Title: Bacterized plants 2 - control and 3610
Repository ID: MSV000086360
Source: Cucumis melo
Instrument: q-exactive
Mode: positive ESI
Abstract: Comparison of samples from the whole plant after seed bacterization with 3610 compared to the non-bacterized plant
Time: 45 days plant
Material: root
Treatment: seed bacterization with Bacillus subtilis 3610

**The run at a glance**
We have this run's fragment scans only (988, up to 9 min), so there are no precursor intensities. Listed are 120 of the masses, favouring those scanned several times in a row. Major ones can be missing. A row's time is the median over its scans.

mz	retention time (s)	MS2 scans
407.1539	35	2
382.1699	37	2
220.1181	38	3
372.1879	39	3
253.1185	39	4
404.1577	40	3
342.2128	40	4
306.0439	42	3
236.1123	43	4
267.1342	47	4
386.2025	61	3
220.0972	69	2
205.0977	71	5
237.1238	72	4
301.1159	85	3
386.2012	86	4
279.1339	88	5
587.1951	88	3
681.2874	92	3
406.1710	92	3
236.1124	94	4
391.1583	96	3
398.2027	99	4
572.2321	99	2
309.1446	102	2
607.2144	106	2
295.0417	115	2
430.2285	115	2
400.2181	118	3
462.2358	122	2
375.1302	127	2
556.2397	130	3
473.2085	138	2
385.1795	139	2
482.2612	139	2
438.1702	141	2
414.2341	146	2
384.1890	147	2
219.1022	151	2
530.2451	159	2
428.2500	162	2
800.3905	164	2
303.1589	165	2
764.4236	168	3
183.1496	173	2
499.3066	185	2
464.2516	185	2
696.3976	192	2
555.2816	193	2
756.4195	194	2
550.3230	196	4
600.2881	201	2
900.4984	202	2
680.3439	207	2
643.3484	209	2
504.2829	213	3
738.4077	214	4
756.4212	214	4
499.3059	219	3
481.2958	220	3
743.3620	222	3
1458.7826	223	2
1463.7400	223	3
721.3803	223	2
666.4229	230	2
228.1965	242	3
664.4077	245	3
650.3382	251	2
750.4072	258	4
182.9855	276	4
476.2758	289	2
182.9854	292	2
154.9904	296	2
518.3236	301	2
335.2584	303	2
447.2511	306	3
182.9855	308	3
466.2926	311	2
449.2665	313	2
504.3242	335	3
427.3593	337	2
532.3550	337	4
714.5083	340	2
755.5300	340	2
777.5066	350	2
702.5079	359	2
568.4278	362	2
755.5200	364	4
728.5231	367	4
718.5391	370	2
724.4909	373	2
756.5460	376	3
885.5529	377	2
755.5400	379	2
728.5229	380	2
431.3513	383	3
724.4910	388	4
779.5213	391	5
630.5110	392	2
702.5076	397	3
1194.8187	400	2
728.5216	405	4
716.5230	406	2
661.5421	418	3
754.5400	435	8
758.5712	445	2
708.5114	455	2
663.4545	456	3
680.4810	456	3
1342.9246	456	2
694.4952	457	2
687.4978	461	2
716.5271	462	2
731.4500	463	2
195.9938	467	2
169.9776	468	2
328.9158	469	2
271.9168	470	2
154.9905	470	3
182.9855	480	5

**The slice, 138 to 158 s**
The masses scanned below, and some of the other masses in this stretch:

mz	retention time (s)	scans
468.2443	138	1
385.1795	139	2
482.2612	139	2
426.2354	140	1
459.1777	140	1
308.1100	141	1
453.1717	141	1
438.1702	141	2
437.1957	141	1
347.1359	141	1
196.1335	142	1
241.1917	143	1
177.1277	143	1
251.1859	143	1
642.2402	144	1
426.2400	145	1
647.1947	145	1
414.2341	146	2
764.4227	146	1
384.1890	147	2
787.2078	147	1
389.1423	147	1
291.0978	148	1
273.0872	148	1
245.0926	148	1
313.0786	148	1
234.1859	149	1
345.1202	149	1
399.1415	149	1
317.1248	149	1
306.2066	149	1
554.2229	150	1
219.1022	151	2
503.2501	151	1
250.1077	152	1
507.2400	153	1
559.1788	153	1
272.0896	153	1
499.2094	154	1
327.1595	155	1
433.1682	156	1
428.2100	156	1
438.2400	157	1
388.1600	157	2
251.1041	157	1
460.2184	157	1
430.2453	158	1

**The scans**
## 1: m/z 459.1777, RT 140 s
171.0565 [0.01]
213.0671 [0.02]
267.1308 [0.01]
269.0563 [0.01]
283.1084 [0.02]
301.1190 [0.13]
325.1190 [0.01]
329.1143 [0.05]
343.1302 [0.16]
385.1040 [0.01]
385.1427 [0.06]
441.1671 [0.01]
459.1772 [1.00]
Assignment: Likely formula C18H32N2O8S ([M+Na]+, ion C18H32N2NaO8S+). Confidence 0.73.
Peaks:
  459.1772: C18H32N2NaO8S+ precursor
  441.1671: C18H30N2NaO7S+ (loss of H2O)
  385.1427: C17H25N2O6S+
  385.1040: C14H22N2NaO7S+ (loss of C4H10O)
  343.1302: C13H24N2NaO5S+
  329.1143: C12H22N2NaO5S+
  325.1190: C13H22N2NaO4S+
  283.1084: C11H20N2NaO3S+
  269.0563: C9H14N2NaO4S+
  267.1308: C11H20N2NaO4+
  171.0565: C5H12N2NaOS+

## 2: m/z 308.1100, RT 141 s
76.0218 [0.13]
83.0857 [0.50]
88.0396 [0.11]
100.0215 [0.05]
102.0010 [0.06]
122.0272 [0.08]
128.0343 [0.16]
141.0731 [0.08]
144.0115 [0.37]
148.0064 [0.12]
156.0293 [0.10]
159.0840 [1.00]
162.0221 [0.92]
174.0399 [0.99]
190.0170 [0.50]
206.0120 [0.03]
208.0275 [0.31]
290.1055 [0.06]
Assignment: Small ions: 128.0343 C5H6NO3+, 88.0396 C3H6NO2+, 83.0857 C6H11+. No formula scored well. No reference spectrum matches.

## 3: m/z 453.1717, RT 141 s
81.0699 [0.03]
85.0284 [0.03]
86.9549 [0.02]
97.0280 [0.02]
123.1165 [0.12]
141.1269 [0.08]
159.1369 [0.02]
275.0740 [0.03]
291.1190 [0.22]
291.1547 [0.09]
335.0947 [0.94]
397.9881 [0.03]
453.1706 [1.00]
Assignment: Losses from the precursor: C6H10O5 to 291.1190. Small ions: 123.1165 C9H15+. No formula scored well. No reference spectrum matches.

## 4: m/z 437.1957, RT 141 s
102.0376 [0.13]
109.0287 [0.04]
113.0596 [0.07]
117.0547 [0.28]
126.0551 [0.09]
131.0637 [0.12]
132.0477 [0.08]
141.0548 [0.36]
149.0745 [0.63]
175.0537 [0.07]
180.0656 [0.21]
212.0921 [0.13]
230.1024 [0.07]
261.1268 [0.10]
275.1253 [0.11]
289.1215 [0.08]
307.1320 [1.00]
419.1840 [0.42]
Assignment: Appears at about the same time as scan 1, and together they fit one molecule, C18H32N2O8S, as [M+Na]+ there and [M+H]+ here. The ion is then C18H33N2O8S+.
Peaks:
  419.1840: C18H31N2O7S+ (loss of H2O)
  307.1320: C12H23N2O5S+
  289.1215: C12H21N2O4S+
  275.1253: C11H19N2O6+
  261.1268: C11H21N2O3S+
  230.1024: C10H16NO5+
  212.0921: C10H14NO4+
  180.0656: C9H10NO3+
  149.0745: C5H13N2OS+
  141.0548: C7H9O3+
  132.0477: C5H10NOS+
  131.0637: C5H11N2S+
  126.0551: C6H8NO2+
  117.0547: C5H9O3+
  113.0596: C6H9O2+
  109.0287: C6H5O2+
  102.0376: C4H8NS+

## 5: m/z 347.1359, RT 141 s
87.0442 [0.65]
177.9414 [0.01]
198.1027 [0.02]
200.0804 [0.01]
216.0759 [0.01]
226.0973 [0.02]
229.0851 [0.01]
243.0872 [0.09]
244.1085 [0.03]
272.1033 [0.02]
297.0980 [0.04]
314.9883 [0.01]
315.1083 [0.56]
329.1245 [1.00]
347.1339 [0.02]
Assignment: Likely formula C16H18N4O5 ([M+H]+, ion C16H19N4O5+). Confidence 0.91.
Peaks:
  347.1339: C16H19N4O5+ precursor
  329.1245: C16H17N4O4+ (loss of H2O)
  315.1083: C15H15N4O4+ (loss of CH4O)
  297.0980: C15H13N4O3+
  243.0872: C12H11N4O2+
  87.0442: C4H7O2+

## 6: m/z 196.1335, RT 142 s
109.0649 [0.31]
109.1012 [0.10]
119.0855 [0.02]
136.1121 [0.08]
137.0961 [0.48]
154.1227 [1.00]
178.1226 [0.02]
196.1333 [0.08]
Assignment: Ion formula C11H18NO2+; adduct and structure open. Confidence 1.00.
Peaks:
  196.1333: C11H18NO2+ precursor
  154.1227: C9H16NO+ (loss of C2H2O)
  137.0961: C9H13O+ (loss of C2H5NO)
  136.1121: C9H14N+ (loss of C2H4O2)
  109.1012: C8H13+ (loss of C3H5NO2)
  109.0649: C7H9O+ (loss of C4H9NO)

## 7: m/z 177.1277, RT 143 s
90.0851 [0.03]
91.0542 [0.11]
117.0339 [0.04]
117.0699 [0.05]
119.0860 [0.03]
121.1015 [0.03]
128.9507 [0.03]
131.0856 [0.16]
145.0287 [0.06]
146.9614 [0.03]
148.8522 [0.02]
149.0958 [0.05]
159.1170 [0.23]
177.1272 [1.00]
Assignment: Ion formula C12H17O+; adduct and structure open. Confidence 1.00.
Peaks:
  177.1272: C12H17O+ precursor
  159.1170: C12H15+ (loss of H2O)
  149.0958: C10H13O+ (loss of C2H4)
  131.0856: C10H11+ (loss of C2H6O)
  121.1015: C9H13+ (loss of C3H4O)
  119.0860: C9H11+ (loss of C3H6O)
  117.0699: C9H9+ (loss of C3H8O)
  91.0542: C7H7+ (loss of C5H10O)

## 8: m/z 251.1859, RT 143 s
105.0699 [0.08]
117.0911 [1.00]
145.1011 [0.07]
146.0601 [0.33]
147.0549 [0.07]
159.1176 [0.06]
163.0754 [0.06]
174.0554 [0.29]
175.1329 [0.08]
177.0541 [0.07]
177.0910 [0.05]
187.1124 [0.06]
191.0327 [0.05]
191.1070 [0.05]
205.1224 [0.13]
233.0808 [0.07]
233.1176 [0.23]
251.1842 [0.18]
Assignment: Likely formula C12H26O5 ([M+H]+, ion C12H27O5+). Confidence 0.93. Likely class: Organooxygen compounds. A better scan would help confirm this.
Ranked candidates for C12H26O5 [M+H]+:
  CC(O)COCC(C)OC(C)COCC(C)O, p=26%
  Tetrapropylene glycol, CC(O)COC(C)COC(C)COC(C)CO, p=16%
  CC(O)COC(C)COCC(C)OCC(C)O, p=15%
  1-[2-[2-(2-hydroxypropoxy)propoxy]propoxy]propan-2-ol, CC(O)COCC(C)OCC(C)OCC(C)O, p=8%
  3-[3-[3-(3-hydroxypropoxy)propoxy]propoxy]propan-1-ol, OCCCOCCCOCCCOCCCO, p=8%
  other, p=27%
Peaks:
  251.1842: C12H27O5+ precursor
  175.1329: C9H19O3+ (loss of C3H8O2)
  117.0911: C6H13O2+
  105.0699: C8H9+

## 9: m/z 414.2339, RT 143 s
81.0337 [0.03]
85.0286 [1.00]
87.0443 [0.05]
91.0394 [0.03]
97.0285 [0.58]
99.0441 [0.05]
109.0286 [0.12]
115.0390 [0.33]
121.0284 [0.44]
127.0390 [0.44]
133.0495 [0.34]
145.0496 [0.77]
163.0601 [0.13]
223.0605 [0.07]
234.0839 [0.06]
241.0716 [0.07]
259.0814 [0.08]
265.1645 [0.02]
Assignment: Likely formula C17H32O10 ([M+NH4]+, ion C17H36NO10+). Confidence 0.99. Likely class: Fatty Acyls.
Ranked candidates for C17H32O10 [M+NH4]+:
  hexyl 6-O-pentopyranosylhexopyranoside, CCCCCCOC1OC(COC2OCC(O)C(O)C2O)C(O)C(O)C1O, p=42%
  1-Hexanol arabinosylglucoside, CCCCCCOC1OC(COC2OC(CO)C(O)C2O)C(O)C(O)C1O, p=9%
  other, p=49%
Peaks:
  223.0605: C11H11O5+
  163.0601: C6H11O5+
  145.0496: C6H9O4+
  133.0495: C5H9O4+
  127.0390: C6H7O3+
  121.0284: C7H5O2+
  115.0390: C5H7O3+
  109.0286: C6H5O2+
  99.0441: C5H7O2+
  97.0285: C5H5O2+
  87.0443: C4H7O2+
  85.0286: C4H5O2+

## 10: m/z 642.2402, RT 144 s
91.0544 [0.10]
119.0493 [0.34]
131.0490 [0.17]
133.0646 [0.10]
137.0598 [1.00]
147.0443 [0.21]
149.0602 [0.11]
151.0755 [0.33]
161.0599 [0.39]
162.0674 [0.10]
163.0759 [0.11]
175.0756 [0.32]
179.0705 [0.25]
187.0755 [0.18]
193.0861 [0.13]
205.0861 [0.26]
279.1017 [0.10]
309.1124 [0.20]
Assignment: Likely formula C29H36O15 ([M+NH4]+, ion C29H40NO15+). Confidence 0.92.
Ranked candidates for C29H36O15 [M+NH4]+:
  COc1cc(C(OC2OC(COC(=O)CC(=O)O)C(O)C(O)C2O)C(CO)Oc2ccc(C=CCO)cc2OC)ccc1O (in silico), p=11%
  other, p=89%
Peaks:
  309.1124: C19H17O4+
  279.1017: C18H15O3+
  205.0861: C12H13O3+
  193.0861: C11H13O3+
  187.0755: C12H11O2+
  179.0705: C10H11O3+
  175.0756: C11H11O2+
  163.0759: C10H11O2+
  162.0674: C10H10O2+•
  161.0599: C10H9O2+
  151.0755: C9H11O2+
  149.0602: C9H9O2+
  147.0443: C9H7O2+
  137.0598: C8H9O2+
  133.0646: C9H9O+
  131.0490: C9H7O+
  119.0493: C8H7O+
  91.0544: C7H7+

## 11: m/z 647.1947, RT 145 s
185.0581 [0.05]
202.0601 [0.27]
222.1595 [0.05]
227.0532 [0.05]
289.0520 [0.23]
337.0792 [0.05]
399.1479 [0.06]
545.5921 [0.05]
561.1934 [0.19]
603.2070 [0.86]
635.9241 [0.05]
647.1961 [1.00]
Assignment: Appears at about the same time as scan 10, and together they fit one molecule, C29H36O15, as [M+NH4]+ there and [M+Na]+ here. The ion is then C29H36NaO15+.
Ranked candidates for C29H36O15 [M+Na]+:
  COc1cc(C(OC2OC(COC(=O)CC(=O)O)C(O)C(O)C2O)C(CO)Oc2ccc(C=CCO)cc2OC)ccc1O (in silico), p=17%
  other, p=83%
Peaks:
  647.1961: C29H36NaO15+ precursor
  603.2070: C28H36NaO13+ (loss of CO2)
  561.1934: C26H34NaO12+ (loss of C3H2O3)
  399.1479: C13H28NaO12+
  289.0520: C9H14NaO9+
  227.0532: C8H12NaO6+
  202.0601: C10H11NaO3+•
  185.0581: C10H10NaO2+

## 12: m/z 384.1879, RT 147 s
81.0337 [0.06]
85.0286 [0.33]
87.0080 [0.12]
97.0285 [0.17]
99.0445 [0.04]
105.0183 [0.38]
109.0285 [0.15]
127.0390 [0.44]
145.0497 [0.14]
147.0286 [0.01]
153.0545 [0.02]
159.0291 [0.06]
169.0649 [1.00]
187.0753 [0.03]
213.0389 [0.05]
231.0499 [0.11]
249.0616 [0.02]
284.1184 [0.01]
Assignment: Likely formula C15H26O10 ([M+NH4]+, ion C15H30NO10+). A better scan would help confirm this. Confidence 0.73.
Ranked candidates for C15H26O10 [M+NH4]+:
  CCCCOCCOC1OC(COC(=O)CC(=O)O)C(O)C(O)C1O (in silico), p=14%
  other, p=86%
Peaks:
  169.0649: C12H9O+
  159.0291: C6H7O5+
  145.0497: C6H9O4+
  127.0390: C6H7O3+
  109.0285: C6H5O2+
  105.0183: C3H5O4+
  97.0285: C5H5O2+
  87.0080: C3H3O3+
  85.0286: C4H5O2+
  81.0337: C5H5O+

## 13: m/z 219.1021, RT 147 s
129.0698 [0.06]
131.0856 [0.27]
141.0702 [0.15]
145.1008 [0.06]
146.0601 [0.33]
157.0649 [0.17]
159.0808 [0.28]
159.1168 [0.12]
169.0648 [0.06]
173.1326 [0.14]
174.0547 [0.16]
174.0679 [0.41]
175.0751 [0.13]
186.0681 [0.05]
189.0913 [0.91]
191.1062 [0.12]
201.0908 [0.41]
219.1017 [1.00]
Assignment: Ion formula C13H15O3+; adduct and structure open. Confidence 1.00.
Peaks:
  219.1017: C13H15O3+ precursor
  201.0908: C13H13O2+ (loss of H2O)
  191.1062: C12H15O2+ (loss of CO)
  189.0913: C12H13O2+ (loss of CH2O)
  175.0751: C11H11O2+ (loss of C2H4O)
  174.0679: C11H10O2+•
  169.0648: C12H9O+
  159.0808: C11H11O+ (loss of C2H4O2)
  157.0649: C11H9O+ (loss of C2H6O2)
  145.1008: C11H13+ (loss of C2H2O3)
  141.0702: C11H9+ (loss of C2H6O3)
  131.0856: C10H11+ (loss of C3H4O3)
  129.0698: C10H9+ (loss of C3H6O3)

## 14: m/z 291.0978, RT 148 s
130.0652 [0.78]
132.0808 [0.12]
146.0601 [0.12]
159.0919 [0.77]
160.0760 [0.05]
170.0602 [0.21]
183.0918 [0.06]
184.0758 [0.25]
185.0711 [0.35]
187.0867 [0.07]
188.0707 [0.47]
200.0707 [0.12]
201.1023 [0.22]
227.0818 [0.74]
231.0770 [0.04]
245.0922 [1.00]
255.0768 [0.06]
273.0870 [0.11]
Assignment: Tentatively Malonyltryptophan, O=C(O)CC(=O)NC(Cc1c[nH]c2ccccc12)C(=O)O (C14H14N2O5, [M+H]+). Confidence 0.68. Likely class: Carboxylic acids and derivatives.
Ranked candidates for C14H14N2O5 [M+H]+:
  Malonyltryptophan, O=C(O)CC(=O)NC(Cc1c[nH]c2ccccc12)C(=O)O, p=68%
  other, p=32%
Peaks:
  273.0870: C14H13N2O4+ (loss of H2O)
  255.0768: C14H11N2O3+ (loss of 2 H2O)
  245.0922: C13H13N2O3+ (loss of CH2O2)
  231.0770: C12H11N2O3+ (loss of C2H4O2)
  227.0818: C13H11N2O2+ (loss of CH2O2 + H2O)
  201.1023: C12H13N2O+ (loss of C2H2O4)
  200.0707: C12H10NO2+ (loss of C2H5NO3)
  188.0707: C11H10NO2+
  187.0867: C11H11N2O+
  185.0711: C11H9N2O+
  184.0758: C12H10NO+
  183.0918: C12H11N2+
  170.0602: C11H8NO+
  160.0760: C10H10NO+
  159.0919: C10H11N2+
  146.0601: C9H8NO+
  132.0808: C9H10N+
  130.0652: C9H8N+

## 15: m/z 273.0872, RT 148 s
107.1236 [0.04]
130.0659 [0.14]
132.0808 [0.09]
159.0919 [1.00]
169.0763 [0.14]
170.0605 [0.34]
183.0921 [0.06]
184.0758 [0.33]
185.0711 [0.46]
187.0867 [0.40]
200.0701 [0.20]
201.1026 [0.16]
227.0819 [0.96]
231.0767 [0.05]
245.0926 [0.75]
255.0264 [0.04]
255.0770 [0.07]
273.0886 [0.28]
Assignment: Appears at about the same time as scan 14, and the two masses fit one molecule, C14H14N2O5, as [M+H]+ there and [M+H-H2O]+ here. That would make the ion C14H13N2O4+.
Peaks:
  273.0886: C14H13N2O4+ precursor
  255.0770: C14H11N2O3+ (loss of H2O)
  245.0926: C13H13N2O3+ (loss of CO)
  231.0767: C12H11N2O3+ (loss of C2H2O)
  227.0819: C13H11N2O2+ (loss of CH2O2)
  201.1026: C12H13N2O+ (loss of C2O3)
  200.0701: C12H10NO2+ (loss of C2H3NO2)
  187.0867: C11H11N2O+ (loss of C3H2O3)
  185.0711: C11H9N2O+ (loss of C3H4O3)
  184.0758: C12H10NO+ (loss of C2H3NO3)
  183.0921: C12H11N2+ (loss of C2H2O4)
  170.0605: C11H8NO+
  169.0763: C11H9N2+
  159.0919: C10H11N2+
  132.0808: C9H10N+
  130.0659: C9H8N+

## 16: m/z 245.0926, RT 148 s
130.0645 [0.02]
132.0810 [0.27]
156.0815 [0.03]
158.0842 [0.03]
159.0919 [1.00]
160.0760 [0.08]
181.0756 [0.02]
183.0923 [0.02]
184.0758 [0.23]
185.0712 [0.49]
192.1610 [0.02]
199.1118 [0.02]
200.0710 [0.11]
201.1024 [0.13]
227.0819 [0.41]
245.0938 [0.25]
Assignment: Ion formula C13H13N2O3+; adduct and structure open. Confidence 1.00.
Peaks:
  245.0938: C13H13N2O3+ precursor
  227.0819: C13H11N2O2+ (loss of H2O)
  201.1024: C12H13N2O+ (loss of CO2)
  200.0710: C12H10NO2+ (loss of CH3NO)
  185.0712: C11H9N2O+ (loss of C2H4O2)
  184.0758: C12H10NO+ (loss of CH3NO2)
  160.0760: C10H10NO+ (loss of C3H3NO2)
  159.0919: C10H11N2+ (loss of C3H2O3)
  132.0810: C9H10N+

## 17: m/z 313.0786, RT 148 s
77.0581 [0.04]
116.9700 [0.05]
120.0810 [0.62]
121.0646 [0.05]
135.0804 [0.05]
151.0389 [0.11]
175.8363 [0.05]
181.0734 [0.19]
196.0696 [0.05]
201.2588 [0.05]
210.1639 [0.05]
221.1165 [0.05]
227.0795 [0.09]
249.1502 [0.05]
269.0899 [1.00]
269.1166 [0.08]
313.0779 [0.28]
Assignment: Appears at about the same time as scan 14, and together they fit one molecule, C14H14N2O5, as [M+H]+ there and [M+Na]+ here. Without that clue: Small ions: 135.0804 C9H11O+, 120.0810 C8H10N+. Tentative formulas, best first: C9H18N2O8P+, score 0.09. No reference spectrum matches.

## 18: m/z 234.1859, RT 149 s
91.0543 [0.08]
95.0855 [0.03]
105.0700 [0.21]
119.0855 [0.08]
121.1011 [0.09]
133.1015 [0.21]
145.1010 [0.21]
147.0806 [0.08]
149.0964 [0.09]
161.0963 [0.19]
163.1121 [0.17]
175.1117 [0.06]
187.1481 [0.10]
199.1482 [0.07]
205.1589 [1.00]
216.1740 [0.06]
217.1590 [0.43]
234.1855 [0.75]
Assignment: Ion formula C15H24NO+; adduct and structure open. Confidence 1.00.
Peaks:
  234.1855: C15H24NO+ precursor
  217.1590: C15H21O+ (loss of NH3)
  216.1740: C15H22N+ (loss of H2O)
  205.1589: C14H21O+ (loss of CH3N)
  199.1482: C15H19+ (loss of H2O + NH3)
  187.1481: C14H19+ (loss of CH5NO)
  175.1117: C12H15O+ (loss of C3H9N)
  163.1121: C11H15O+ (loss of C4H9N)
  161.0963: C11H13O+ (loss of C4H11N)
  149.0964: C10H13O+ (loss of C5H11N)
  147.0806: C10H11O+ (loss of C5H13N)
  145.1010: C11H13+ (loss of C4H11NO)
  133.1015: C10H13+
  121.1011: C9H13+
  119.0855: C9H11+
  105.0700: C8H9+
  91.0543: C7H7+

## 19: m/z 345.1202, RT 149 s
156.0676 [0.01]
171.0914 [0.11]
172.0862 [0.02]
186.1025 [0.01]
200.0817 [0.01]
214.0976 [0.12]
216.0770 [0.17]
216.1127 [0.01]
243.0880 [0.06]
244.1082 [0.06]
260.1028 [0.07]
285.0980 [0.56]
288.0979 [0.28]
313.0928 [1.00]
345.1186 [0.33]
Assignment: Likely formula C16H16N4O5 ([M+H]+, ion C16H17N4O5+). Confidence 0.96. Likely class: Pteridines and derivatives.
Peaks:
  345.1186: C16H17N4O5+ precursor
  313.0928: C15H13N4O4+ (loss of CH4O)
  288.0979: C14H14N3O4+ (loss of C2H3NO)
  285.0980: C14H13N4O3+ (loss of C2H4O2)
  260.1028: C13H14N3O3+ (loss of C3H3NO2)
  244.1082: C13H14N3O2+
  243.0880: C12H11N4O2+
  216.0770: C11H10N3O2+
  214.0976: C12H12N3O+
  171.0914: C11H11N2+

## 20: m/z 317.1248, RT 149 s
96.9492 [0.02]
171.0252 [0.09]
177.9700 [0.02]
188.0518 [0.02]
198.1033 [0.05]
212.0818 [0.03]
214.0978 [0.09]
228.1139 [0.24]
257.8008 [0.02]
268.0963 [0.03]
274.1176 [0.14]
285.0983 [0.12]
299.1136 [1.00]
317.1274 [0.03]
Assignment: Likely formula C15H16N4O4 ([M+H]+, ion C15H17N4O4+). Confidence 0.95. Likely class: Pteridines and derivatives.
Peaks:
  317.1274: C15H17N4O4+ precursor
  299.1136: C15H15N4O3+ (loss of H2O)
  285.0983: C14H13N4O3+ (loss of CH4O)
  228.1139: C13H14N3O+ (loss of C2H3NO3)
  214.0978: C12H12N3O+
  198.1033: C12H12N3+

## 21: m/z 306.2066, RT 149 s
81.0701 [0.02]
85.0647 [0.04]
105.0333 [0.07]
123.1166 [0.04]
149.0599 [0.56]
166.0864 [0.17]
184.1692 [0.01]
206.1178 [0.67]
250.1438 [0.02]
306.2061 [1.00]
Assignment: Likely formula C18H27NO3 ([M+H]+, ion C18H28NO3+). Confidence 1.00.
Ranked candidates for C18H27NO3 [M+H]+:
  CC1(C)CC(O)CC(C)(C)N1CCOC(=O)c1ccccc1 (in silico), p=20%
  other, p=80%
Peaks:
  306.2061: C18H28NO3+ precursor
  206.1178: C12H16NO2+
  166.0864: C9H12NO2+
  149.0599: C9H9O2+
  123.1166: C9H15+
  105.0333: C7H5O+
  85.0647: C5H9O+

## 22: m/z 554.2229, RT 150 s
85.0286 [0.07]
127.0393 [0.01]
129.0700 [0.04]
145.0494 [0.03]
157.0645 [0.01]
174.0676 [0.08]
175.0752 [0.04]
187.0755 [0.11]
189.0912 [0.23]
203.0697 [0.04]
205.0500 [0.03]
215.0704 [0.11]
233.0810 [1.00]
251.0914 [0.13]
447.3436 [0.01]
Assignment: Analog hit: Isolariciresinol 9'-O-glucoside | COc1cc(C2c3cc(O)c(OC)cc3CC(CO)C2COC2OC(CO)C(O)C(O)C2O)ccc1O | [M+NH4]+ | delta +13.9793 | +O -H2. So [M+NH4]+ of C26H32O12. Treat the relationship as a lead only.
Peaks:
  251.0914: C13H15O5+
  233.0810: C13H13O4+
  215.0704: C13H11O3+
  203.0697: C12H11O3+
  189.0912: C12H13O2+
  187.0755: C12H11O2+
  175.0752: C11H11O2+
  157.0645: C11H9O+
  129.0700: C10H9+
  127.0393: C6H7O3+

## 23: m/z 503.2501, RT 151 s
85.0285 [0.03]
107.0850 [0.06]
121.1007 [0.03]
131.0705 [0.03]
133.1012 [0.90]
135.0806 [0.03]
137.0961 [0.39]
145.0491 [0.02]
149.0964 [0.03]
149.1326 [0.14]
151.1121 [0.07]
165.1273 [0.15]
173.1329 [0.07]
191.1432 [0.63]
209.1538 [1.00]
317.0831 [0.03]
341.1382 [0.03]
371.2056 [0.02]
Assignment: Ion formula C24H39O11+; adduct and structure open. Confidence 1.00. Likely class: Fatty Acyls.
Peaks:
  209.1538: C13H21O2+
  191.1432: C13H19O+
  173.1329: C13H17+
  165.1273: C11H17O+
  151.1121: C10H15O+
  149.1326: C11H17+
  137.0961: C9H13O+
  133.1012: C10H13+
  107.0850: C8H11+

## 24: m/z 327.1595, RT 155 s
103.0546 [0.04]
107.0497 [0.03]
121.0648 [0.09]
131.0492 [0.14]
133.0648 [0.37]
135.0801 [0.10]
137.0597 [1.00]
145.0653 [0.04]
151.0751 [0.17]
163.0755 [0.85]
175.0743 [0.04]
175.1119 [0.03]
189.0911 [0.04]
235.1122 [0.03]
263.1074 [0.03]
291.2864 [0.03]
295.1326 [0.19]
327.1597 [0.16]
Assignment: Ion formula C20H23O4+; adduct and structure open. Confidence 1.00.
Peaks:
  327.1597: C20H23O4+ precursor
  295.1326: C19H19O3+ (loss of CH4O)
  163.0755: C10H11O2+
  151.0751: C9H11O2+
  145.0653: C10H9O+
  137.0597: C8H9O2+
  135.0801: C9H11O+
  133.0648: C9H9O+
  131.0492: C9H7O+
  121.0648: C8H9O+

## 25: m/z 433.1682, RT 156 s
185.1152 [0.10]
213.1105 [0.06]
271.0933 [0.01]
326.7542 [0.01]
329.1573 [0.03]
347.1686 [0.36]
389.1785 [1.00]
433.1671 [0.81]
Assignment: Likely formula C17H30O11 ([M+Na]+, ion C17H30NaO11+). Confidence 0.97.
Peaks:
  433.1671: C17H30NaO11+ precursor
  389.1785: C16H30NaO9+ (loss of CO2)
  347.1686: C14H28NaO8+ (loss of C3H2O3)
  213.1105: C9H18NaO4+
  185.1152: C8H18NaO3+

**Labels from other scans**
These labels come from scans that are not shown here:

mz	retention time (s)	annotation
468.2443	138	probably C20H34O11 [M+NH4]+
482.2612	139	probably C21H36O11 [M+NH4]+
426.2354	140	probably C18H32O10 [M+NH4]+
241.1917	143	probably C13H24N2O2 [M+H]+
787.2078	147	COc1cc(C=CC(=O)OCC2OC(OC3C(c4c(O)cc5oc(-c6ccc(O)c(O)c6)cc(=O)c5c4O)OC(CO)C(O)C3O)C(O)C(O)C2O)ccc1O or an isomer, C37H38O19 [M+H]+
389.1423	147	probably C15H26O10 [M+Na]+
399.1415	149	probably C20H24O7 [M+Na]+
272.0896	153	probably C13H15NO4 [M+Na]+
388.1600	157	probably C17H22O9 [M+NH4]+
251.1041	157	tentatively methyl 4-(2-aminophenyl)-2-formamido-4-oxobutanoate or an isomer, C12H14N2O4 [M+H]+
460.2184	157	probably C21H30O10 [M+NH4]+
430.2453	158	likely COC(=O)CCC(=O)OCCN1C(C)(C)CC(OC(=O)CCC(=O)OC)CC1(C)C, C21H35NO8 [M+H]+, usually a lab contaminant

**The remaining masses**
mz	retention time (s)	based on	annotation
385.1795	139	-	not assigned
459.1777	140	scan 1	probably C18H32N2O8S [M+Na]+
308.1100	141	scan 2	not assigned
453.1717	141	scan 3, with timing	probably [M+2Na-H]+ of the molecule that gives 426.2354 (C18H32O10)
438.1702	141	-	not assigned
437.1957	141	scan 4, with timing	probably [M+H]+ of the molecule that gives 459.1777 (C18H32N2O8S)
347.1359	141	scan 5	probably C16H18N4O5 [M+H]+
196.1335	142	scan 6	C11H18NO2+
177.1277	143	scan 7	C12H17O+
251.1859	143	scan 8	probably C12H26O5 [M+H]+
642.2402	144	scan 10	probably C29H36O15 [M+NH4]+
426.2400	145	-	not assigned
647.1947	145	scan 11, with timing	probably [M+Na]+ of the molecule that gives 642.2402 (C29H36O15)
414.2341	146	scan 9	probably C17H32O10 [M+NH4]+
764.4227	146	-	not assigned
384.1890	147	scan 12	probably C15H26O10 [M+NH4]+
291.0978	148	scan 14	tentatively Malonyltryptophan, C14H14N2O5 [M+H]+
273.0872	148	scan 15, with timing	probably [M+H-H2O]+ of the molecule that gives 291.0978 (tentatively Malonyltryptophan)
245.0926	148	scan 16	C13H13N2O3+
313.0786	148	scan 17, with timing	probably [M+Na]+ of the molecule that gives 291.0978 (tentatively Malonyltryptophan)
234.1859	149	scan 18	C15H24NO+
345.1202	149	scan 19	probably C16H16N4O5 [M+H]+
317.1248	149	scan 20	probably C15H16N4O4 [M+H]+
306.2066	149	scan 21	probably C18H27NO3 [M+H]+
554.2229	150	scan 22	probably C26H32O12 [M+NH4]+
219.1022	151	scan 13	C13H15O3+
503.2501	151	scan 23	C24H39O11+
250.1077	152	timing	probably [M+H]+ of the molecule that gives 272.0896 (C13H15NO4)
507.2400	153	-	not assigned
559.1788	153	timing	probably [M+Na]+ of the molecule that gives 554.2229 (C26H32O12)
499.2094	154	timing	probably [2M+H]+ of the molecule that gives 272.0896 (C13H15NO4)
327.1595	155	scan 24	C20H23O4+
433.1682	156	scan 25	probably C17H30O11 [M+Na]+
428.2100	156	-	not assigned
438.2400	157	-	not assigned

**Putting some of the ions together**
- At 140 s, 2 masses probably come from one molecule, C18H32O10: 426.2354 [M+NH4]+ and 453.1717 [M+2Na-H]+.
- At 140 s, 2 masses probably come from one molecule, C18H32N2O8S: 459.1777 [M+Na]+ and 437.1957 [M+H]+.
- At 144 s, 2 masses probably come from one molecule, C29H36O15: 642.2402 [M+NH4]+ and 647.1947 [M+Na]+.
- At 148 s, 3 masses probably come from one molecule, tentatively Malonyltryptophan (C14H14N2O5): 291.0978 [M+H]+, 313.0786 [M+Na]+ and 273.0872 [M+H-H2O]+.
- At 150 s, 2 masses probably come from one molecule, C26H32O12: 554.2229 [M+NH4]+ and 559.1788 [M+Na]+.
- At 153 s, 3 masses probably come from one molecule, C13H15NO4: 272.0896 [M+Na]+, 250.1077 [M+H]+ and 499.2094 [2M+H]+.